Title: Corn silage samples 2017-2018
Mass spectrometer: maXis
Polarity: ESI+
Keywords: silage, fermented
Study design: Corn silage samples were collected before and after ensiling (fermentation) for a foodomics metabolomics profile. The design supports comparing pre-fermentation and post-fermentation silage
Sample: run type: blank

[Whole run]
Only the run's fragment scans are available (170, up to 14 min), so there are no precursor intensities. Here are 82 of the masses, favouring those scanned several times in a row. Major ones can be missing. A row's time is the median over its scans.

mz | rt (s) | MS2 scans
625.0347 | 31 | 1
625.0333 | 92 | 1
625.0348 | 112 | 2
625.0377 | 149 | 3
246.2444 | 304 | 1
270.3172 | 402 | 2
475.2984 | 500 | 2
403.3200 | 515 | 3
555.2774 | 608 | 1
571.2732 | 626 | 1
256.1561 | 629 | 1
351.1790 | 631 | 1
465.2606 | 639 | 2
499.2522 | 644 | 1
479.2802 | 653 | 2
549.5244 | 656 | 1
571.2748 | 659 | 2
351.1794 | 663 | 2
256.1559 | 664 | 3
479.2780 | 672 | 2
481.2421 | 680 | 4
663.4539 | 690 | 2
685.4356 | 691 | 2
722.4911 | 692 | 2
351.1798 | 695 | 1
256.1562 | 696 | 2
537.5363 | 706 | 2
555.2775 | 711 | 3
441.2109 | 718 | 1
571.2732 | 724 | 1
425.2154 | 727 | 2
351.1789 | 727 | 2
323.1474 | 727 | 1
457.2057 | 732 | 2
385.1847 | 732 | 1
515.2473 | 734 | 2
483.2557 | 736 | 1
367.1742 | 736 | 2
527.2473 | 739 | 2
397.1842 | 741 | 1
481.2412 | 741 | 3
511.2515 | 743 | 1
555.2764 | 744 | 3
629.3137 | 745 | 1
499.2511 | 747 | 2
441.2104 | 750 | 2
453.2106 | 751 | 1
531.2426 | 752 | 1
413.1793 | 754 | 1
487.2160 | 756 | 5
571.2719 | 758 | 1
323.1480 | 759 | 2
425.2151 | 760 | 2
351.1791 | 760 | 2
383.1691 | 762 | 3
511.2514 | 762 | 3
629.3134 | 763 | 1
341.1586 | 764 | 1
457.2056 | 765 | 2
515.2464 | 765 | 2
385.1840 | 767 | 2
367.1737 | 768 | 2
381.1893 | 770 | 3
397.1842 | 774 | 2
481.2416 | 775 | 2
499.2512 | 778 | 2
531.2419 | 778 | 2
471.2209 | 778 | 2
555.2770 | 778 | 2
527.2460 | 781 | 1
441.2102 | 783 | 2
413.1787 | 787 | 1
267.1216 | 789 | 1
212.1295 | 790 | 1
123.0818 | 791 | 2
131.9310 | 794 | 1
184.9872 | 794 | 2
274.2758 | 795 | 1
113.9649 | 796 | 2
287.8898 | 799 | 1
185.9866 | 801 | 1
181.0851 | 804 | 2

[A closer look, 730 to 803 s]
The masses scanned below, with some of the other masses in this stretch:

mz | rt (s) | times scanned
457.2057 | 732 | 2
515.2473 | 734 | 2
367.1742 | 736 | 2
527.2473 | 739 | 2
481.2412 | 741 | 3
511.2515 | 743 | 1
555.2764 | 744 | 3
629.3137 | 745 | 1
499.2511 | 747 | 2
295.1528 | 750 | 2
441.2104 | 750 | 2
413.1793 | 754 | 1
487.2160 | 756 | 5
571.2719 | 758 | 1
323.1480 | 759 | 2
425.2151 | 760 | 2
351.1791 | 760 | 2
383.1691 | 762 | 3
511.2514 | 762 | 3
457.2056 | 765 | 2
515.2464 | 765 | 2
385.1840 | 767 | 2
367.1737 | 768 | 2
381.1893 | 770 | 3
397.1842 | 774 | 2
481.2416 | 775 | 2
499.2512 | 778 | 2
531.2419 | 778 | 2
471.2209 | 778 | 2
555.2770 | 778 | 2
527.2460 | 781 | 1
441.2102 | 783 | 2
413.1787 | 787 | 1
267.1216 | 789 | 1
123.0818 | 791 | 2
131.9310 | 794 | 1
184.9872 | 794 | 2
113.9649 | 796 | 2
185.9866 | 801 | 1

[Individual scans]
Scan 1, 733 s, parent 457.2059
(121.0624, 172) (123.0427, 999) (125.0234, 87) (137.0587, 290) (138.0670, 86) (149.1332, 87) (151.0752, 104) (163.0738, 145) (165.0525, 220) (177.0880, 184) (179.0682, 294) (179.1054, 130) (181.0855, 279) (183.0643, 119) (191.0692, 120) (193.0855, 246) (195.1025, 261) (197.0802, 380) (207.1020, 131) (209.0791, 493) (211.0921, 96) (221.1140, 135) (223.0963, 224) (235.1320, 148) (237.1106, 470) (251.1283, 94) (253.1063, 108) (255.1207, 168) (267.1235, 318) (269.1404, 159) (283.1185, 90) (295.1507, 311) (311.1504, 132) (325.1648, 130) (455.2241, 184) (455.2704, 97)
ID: Ion C20H34NaO10+, likely [M+Na]+ of C20H34O10; structure open. Estimated probability 0.83.
Peak assignments: 325.1648 C15H26NaO6+; 311.1504 C14H24NaO6+; 255.1207 C11H20NaO5+; 253.1063 C11H18NaO5+; 193.0855 C9H14NaO3+; 191.0692 C9H12NaO3+; 183.0643 C7H12NaO4+; 181.0855 C8H14NaO3+; 165.0525 C7H10NaO3+; 163.0738 C8H12NaO2+; 151.0752 C7H12NaO2+; 149.1332 C11H17+

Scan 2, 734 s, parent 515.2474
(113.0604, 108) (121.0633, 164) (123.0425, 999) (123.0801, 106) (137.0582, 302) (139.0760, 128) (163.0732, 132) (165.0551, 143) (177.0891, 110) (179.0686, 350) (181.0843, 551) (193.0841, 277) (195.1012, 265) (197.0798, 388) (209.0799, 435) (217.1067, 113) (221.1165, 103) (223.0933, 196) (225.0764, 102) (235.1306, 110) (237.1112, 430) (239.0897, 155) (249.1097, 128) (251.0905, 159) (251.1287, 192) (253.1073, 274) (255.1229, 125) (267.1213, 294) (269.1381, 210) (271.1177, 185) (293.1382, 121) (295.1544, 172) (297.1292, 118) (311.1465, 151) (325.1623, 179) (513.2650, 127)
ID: Best ion formula, uncertain: C23H40NaO11+. This scan alone may not settle the call. Estimated probability 0.68.
Peak assignments: 325.1623 C15H26NaO6+; 269.1381 C12H22NaO5+; 251.0905 C11H16NaO5+; 217.1067 C8H18NaO5+; 193.0841 C9H14NaO3+; 181.0843 C8H14NaO3+; 163.0732 C8H12NaO2+; 139.0760 C8H11O2+; 113.0604 C6H9O2+

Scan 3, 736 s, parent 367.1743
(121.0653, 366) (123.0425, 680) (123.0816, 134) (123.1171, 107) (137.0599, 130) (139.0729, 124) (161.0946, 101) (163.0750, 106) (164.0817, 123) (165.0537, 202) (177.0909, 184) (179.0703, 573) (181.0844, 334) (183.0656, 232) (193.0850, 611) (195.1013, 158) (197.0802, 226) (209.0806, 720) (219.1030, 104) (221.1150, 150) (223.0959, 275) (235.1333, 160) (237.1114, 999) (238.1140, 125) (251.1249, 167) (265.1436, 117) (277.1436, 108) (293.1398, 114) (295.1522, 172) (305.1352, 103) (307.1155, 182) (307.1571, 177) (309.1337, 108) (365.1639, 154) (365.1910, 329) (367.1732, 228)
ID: Best ion formula, uncertain: C17H28NaO7+. This spectrum alone may not be enough to confirm it. Estimated probability 0.68.
Peak assignments: 367.1732 C17H28NaO7+ (precursor); 307.1155 C14H20NaO6+ loss of C3H8O; 219.1030 C11H16NaO3+; 193.0850 C9H14NaO3+; 181.0844 C8H14NaO3+; 165.0537 C7H10NaO3+; 163.0750 C8H12NaO2+; 161.0946 C9H14NaO+; 139.0729 C6H12NaO2+; 123.1171 C9H15+

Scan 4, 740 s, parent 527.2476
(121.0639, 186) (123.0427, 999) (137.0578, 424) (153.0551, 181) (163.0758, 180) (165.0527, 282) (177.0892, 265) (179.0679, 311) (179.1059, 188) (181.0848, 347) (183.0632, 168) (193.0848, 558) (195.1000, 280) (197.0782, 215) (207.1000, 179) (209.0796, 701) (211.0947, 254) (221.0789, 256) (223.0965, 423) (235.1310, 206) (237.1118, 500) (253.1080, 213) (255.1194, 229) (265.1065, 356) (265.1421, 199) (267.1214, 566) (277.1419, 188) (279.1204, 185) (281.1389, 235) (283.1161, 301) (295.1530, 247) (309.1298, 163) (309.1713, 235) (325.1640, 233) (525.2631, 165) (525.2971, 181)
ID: Formula candidates: C24H40NaO11+, score 0.10. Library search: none.

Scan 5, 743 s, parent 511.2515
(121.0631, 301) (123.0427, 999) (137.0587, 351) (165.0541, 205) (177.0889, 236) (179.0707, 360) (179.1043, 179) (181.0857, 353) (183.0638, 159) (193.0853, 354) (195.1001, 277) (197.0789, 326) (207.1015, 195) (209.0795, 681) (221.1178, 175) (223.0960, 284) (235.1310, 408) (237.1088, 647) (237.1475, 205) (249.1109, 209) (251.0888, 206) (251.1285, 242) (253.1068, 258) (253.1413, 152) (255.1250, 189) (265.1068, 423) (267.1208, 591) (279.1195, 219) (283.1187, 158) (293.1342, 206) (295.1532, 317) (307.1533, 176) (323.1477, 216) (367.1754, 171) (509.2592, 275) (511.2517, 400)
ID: Best ion formula, uncertain: C22H35N6O8+. This spectrum alone may not be enough to confirm it. Estimated probability 0.64.
Peak assignments: 511.2517 C22H35N6O8+ (precursor); 181.0857 C6H9N6O+

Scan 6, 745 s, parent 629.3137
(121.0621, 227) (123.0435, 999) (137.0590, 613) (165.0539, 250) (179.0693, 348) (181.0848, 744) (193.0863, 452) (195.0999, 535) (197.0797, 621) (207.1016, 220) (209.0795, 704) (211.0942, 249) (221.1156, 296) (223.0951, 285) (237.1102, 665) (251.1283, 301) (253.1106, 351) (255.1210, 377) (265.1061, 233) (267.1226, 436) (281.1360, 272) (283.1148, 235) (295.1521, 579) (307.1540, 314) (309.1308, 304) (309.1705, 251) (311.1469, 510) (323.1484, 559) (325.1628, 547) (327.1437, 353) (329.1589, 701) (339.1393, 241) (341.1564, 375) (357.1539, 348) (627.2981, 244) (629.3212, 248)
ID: Formula candidates: C36H46NaO8+, score 0.12. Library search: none.

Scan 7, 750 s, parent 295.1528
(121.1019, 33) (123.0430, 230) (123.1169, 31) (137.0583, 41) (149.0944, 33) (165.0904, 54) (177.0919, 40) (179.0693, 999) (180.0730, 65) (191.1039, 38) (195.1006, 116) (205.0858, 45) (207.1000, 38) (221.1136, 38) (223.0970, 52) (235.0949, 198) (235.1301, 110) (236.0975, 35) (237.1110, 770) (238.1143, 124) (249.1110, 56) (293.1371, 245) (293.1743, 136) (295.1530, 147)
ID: Best ion formula, uncertain: C14H24NaO5+. Estimated probability 0.80.
Peak assignments: 249.1110 C12H18NaO4+ loss of C2H6O; 235.0949 C11H16NaO4+ loss of C3H8O; 205.0858 C10H14NaO3+ loss of C4H10O2; 165.0904 C8H14NaO2+
Structure candidates for C14H24O5 [M+Na]+, most likely first: 1,2-bis[(4S)-2,2-dimethyl-1,3-dioxolan-4-yl]but-3-en-2-ol, C=CC(O)(CC1COC(C)(C)O1)C1COC(C)(C)O1, p=0.16; not listed, p=0.84

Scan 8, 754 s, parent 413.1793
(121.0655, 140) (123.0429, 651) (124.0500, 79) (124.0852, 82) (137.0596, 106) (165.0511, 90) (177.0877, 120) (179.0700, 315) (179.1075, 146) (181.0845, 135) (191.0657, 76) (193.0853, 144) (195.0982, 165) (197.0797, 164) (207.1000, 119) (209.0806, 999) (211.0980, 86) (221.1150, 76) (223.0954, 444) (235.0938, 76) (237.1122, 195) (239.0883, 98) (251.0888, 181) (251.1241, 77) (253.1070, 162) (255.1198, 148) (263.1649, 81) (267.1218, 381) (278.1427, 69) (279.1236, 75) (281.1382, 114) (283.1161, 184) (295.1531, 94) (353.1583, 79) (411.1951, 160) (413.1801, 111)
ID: Ion C18H30NaO9+, likely [M+Na]+ of C18H30O9; structure open. This scan alone may not settle the call. Estimated probability 0.74.
Peak assignments: 413.1801 C18H30NaO9+ (precursor); 353.1583 C16H26NaO7+ loss of C2H4O2; 283.1161 C12H20NaO6+; 281.1382 C13H22NaO5+; 253.1070 C11H18NaO5+; 193.0853 C9H14NaO3+; 181.0845 C8H14NaO3+

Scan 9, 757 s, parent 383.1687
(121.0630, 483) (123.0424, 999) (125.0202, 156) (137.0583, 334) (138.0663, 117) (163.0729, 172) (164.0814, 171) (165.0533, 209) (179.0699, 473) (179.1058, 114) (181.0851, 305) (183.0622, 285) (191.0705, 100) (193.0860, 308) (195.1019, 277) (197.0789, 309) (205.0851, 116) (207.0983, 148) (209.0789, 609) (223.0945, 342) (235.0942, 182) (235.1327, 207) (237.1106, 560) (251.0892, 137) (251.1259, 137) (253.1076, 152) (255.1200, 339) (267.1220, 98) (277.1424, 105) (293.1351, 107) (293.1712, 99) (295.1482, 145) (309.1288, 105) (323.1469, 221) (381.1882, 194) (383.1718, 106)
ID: Ion C17H28NaO8+, likely [M+Na]+ of C17H28O8; structure open. Estimated probability 0.89.
Peak assignments: 383.1718 C17H28NaO8+ (precursor); 323.1469 C15H24NaO6+ loss of C2H4O2; 277.1424 C14H22NaO4+; 251.0892 C11H16NaO5+; 235.0942 C11H16NaO4+; 205.0851 C10H14NaO3+; 181.0851 C8H14NaO3+; 165.0533 C7H10NaO3+

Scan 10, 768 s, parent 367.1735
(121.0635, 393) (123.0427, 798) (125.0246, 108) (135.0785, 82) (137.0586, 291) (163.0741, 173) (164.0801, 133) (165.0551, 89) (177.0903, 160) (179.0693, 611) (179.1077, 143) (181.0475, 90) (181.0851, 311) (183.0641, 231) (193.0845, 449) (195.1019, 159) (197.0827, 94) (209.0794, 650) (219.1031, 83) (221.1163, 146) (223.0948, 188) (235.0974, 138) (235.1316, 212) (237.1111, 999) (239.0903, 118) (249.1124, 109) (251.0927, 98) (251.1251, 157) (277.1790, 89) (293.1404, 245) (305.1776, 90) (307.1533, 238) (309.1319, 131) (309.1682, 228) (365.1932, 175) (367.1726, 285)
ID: Best ion formula, uncertain: C17H28NaO7+. This spectrum alone may not be enough to confirm it. Estimated probability 0.62.
Peak assignments: 367.1726 C17H28NaO7+ (precursor); 309.1682 C15H26NaO5+ loss of C2H2O2; 309.1319 C14H22NaO6+ loss of C3H6O; 307.1533 C15H24NaO5+ loss of C2H4O2; 305.1776 C16H26NaO4+ loss of CH2O3; 277.1790 C15H26NaO3+ loss of C2H2O4; 251.0927 C11H16NaO5+; 239.0903 C10H16NaO5+; 235.0974 C11H16NaO4+; 219.1031 C11H16NaO3+; 193.0845 C9H14NaO3+; 183.0641 C7H12NaO4+; 181.0851 C8H14NaO3+; 181.0475 C7H10NaO4+; 163.0741 C8H12NaO2+; 135.0785 C7H12NaO+; 125.0246 C6H5O3+

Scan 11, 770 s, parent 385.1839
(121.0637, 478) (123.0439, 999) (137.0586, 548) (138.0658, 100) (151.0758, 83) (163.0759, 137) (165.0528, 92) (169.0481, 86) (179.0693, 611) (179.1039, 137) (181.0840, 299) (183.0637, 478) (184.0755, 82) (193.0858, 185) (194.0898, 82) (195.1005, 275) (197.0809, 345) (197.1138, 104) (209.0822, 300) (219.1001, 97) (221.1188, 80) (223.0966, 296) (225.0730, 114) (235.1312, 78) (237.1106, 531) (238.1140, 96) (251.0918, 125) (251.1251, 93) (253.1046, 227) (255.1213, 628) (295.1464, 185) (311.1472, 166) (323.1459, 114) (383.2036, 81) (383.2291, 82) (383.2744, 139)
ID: Best ion formula, uncertain: C17H30NaO8+. Estimated probability 0.60.
Peak assignments: 311.1472 C14H24NaO6+ loss of C3H6O2; 255.1213 C11H20NaO5+; 251.0918 C11H16NaO5+; 219.1001 C11H16NaO3+; 193.0858 C9H14NaO3+; 183.0637 C7H12NaO4+; 181.0840 C8H14NaO3+; 169.0481 C6H10NaO4+; 165.0528 C7H10NaO3+

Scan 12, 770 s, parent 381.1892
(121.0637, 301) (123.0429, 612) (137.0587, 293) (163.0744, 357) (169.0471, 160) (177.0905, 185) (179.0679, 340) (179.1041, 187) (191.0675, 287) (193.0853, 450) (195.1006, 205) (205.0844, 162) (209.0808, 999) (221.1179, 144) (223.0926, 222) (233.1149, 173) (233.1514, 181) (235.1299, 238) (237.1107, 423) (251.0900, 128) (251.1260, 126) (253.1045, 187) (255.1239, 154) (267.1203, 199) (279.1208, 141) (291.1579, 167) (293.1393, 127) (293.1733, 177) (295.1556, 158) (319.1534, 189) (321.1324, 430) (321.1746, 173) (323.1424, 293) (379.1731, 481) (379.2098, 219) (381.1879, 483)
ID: Ion C18H30NaO7+, likely [M+Na]+ of C18H30O7; structure open. This scan alone may not settle the call. Estimated probability 0.88.
Peak assignments: 381.1879 C18H30NaO7+ (precursor); 321.1746 C18H25O5+; 321.1324 C15H22NaO6+ loss of C3H8O; 319.1534 C16H24NaO5+ loss of C2H6O2; 293.1733 C15H26NaO4+ loss of C3H4O3; 291.1579 C15H24NaO4+ loss of C3H6O3; 279.1208 C13H20NaO5+; 251.0900 C11H16NaO5+; 233.1514 C13H22NaO2+; 233.1149 C12H18NaO3+; 205.0844 C10H14NaO3+; 193.0853 C9H14NaO3+; 163.0744 C8H12NaO2+

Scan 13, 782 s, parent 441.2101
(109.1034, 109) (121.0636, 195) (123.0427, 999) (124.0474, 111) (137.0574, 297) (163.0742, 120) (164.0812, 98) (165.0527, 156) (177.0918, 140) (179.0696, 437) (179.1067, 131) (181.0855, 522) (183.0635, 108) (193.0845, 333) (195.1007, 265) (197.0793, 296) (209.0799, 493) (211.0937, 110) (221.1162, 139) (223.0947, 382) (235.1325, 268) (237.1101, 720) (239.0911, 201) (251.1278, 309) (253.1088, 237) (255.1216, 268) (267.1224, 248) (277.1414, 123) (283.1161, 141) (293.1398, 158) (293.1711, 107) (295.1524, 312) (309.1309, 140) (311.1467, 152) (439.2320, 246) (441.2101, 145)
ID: Small ions: 109.1034 C8H13+. Formula candidates: C20H34NaO9+, score 0.08. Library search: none.

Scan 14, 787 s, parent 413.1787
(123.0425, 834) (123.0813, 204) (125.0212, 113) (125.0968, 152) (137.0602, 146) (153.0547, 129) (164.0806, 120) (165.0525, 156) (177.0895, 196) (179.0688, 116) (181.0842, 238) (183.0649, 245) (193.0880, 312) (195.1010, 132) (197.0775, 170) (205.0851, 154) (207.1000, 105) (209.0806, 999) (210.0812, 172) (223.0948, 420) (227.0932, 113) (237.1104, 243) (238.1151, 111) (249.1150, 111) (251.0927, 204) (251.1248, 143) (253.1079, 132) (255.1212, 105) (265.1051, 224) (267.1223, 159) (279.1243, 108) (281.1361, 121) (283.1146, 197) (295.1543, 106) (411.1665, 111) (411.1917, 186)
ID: Ion C18H30NaO9+, likely [M+Na]+ of C18H30O9; structure open. This scan alone may not settle the call. Estimated probability 0.74.
Peak assignments: 281.1361 C13H22NaO5+; 265.1051 C12H18NaO5+; 255.1212 C11H20NaO5+; 251.0927 C11H16NaO5+; 205.0851 C10H14NaO3+; 193.0880 C11H13O3+; 183.0649 C7H12NaO4+; 181.0842 C8H14NaO3+; 165.0525 C7H10NaO3+; 125.0968 C8H13O+; 125.0212 C4H6NaO3+

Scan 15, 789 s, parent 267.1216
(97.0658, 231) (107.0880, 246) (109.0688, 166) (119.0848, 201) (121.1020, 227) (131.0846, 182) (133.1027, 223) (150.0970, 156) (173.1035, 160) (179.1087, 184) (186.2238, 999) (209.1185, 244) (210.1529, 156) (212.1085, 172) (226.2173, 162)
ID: Small ions: 173.1035 C6H13N4O2+. Formula: undetermined. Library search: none.

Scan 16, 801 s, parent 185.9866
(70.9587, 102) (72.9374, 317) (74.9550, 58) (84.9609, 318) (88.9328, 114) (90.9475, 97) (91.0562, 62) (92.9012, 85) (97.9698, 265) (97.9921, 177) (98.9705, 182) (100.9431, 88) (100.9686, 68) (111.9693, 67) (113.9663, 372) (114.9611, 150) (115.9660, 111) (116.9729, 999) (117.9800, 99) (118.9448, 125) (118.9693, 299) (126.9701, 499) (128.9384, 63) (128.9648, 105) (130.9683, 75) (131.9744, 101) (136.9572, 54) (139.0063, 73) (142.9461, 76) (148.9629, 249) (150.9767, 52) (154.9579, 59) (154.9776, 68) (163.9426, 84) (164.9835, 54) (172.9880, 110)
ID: Likely iron adduct ion: FeC5H8NO3+. Estimated probability 0.93.

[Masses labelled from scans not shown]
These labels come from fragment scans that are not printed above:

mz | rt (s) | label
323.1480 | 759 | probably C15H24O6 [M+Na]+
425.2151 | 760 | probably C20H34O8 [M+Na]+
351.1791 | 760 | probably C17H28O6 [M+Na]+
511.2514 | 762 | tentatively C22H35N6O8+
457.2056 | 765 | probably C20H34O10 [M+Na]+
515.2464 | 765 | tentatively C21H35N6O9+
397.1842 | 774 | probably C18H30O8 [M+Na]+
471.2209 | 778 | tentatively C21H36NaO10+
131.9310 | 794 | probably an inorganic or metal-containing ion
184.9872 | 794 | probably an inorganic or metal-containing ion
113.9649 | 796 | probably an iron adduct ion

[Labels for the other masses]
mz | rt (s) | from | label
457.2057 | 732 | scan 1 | probably C20H34O10 [M+Na]+
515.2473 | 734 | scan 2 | tentatively C23H40NaO11+
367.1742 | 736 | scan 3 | tentatively C17H28NaO7+
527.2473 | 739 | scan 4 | no label
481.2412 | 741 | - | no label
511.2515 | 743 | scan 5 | tentatively C22H35N6O8+
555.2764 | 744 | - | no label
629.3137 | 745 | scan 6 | no label
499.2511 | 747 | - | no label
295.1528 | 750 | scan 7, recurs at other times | tentatively C14H24NaO5+ (perhaps background, or a peak's tail)
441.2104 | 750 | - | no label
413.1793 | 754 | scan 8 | probably C18H30O9 [M+Na]+
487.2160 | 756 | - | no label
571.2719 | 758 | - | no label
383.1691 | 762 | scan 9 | probably C17H28O8 [M+Na]+
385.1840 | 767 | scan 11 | tentatively C17H30NaO8+
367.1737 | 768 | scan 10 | tentatively C17H28NaO7+
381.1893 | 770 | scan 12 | probably C18H30O7 [M+Na]+
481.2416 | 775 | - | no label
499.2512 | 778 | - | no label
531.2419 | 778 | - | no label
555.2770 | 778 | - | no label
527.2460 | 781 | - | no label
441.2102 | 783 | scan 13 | no label
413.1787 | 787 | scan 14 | probably C18H30O9 [M+Na]+
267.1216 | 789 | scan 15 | no label
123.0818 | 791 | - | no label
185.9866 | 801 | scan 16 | probably an iron adduct ion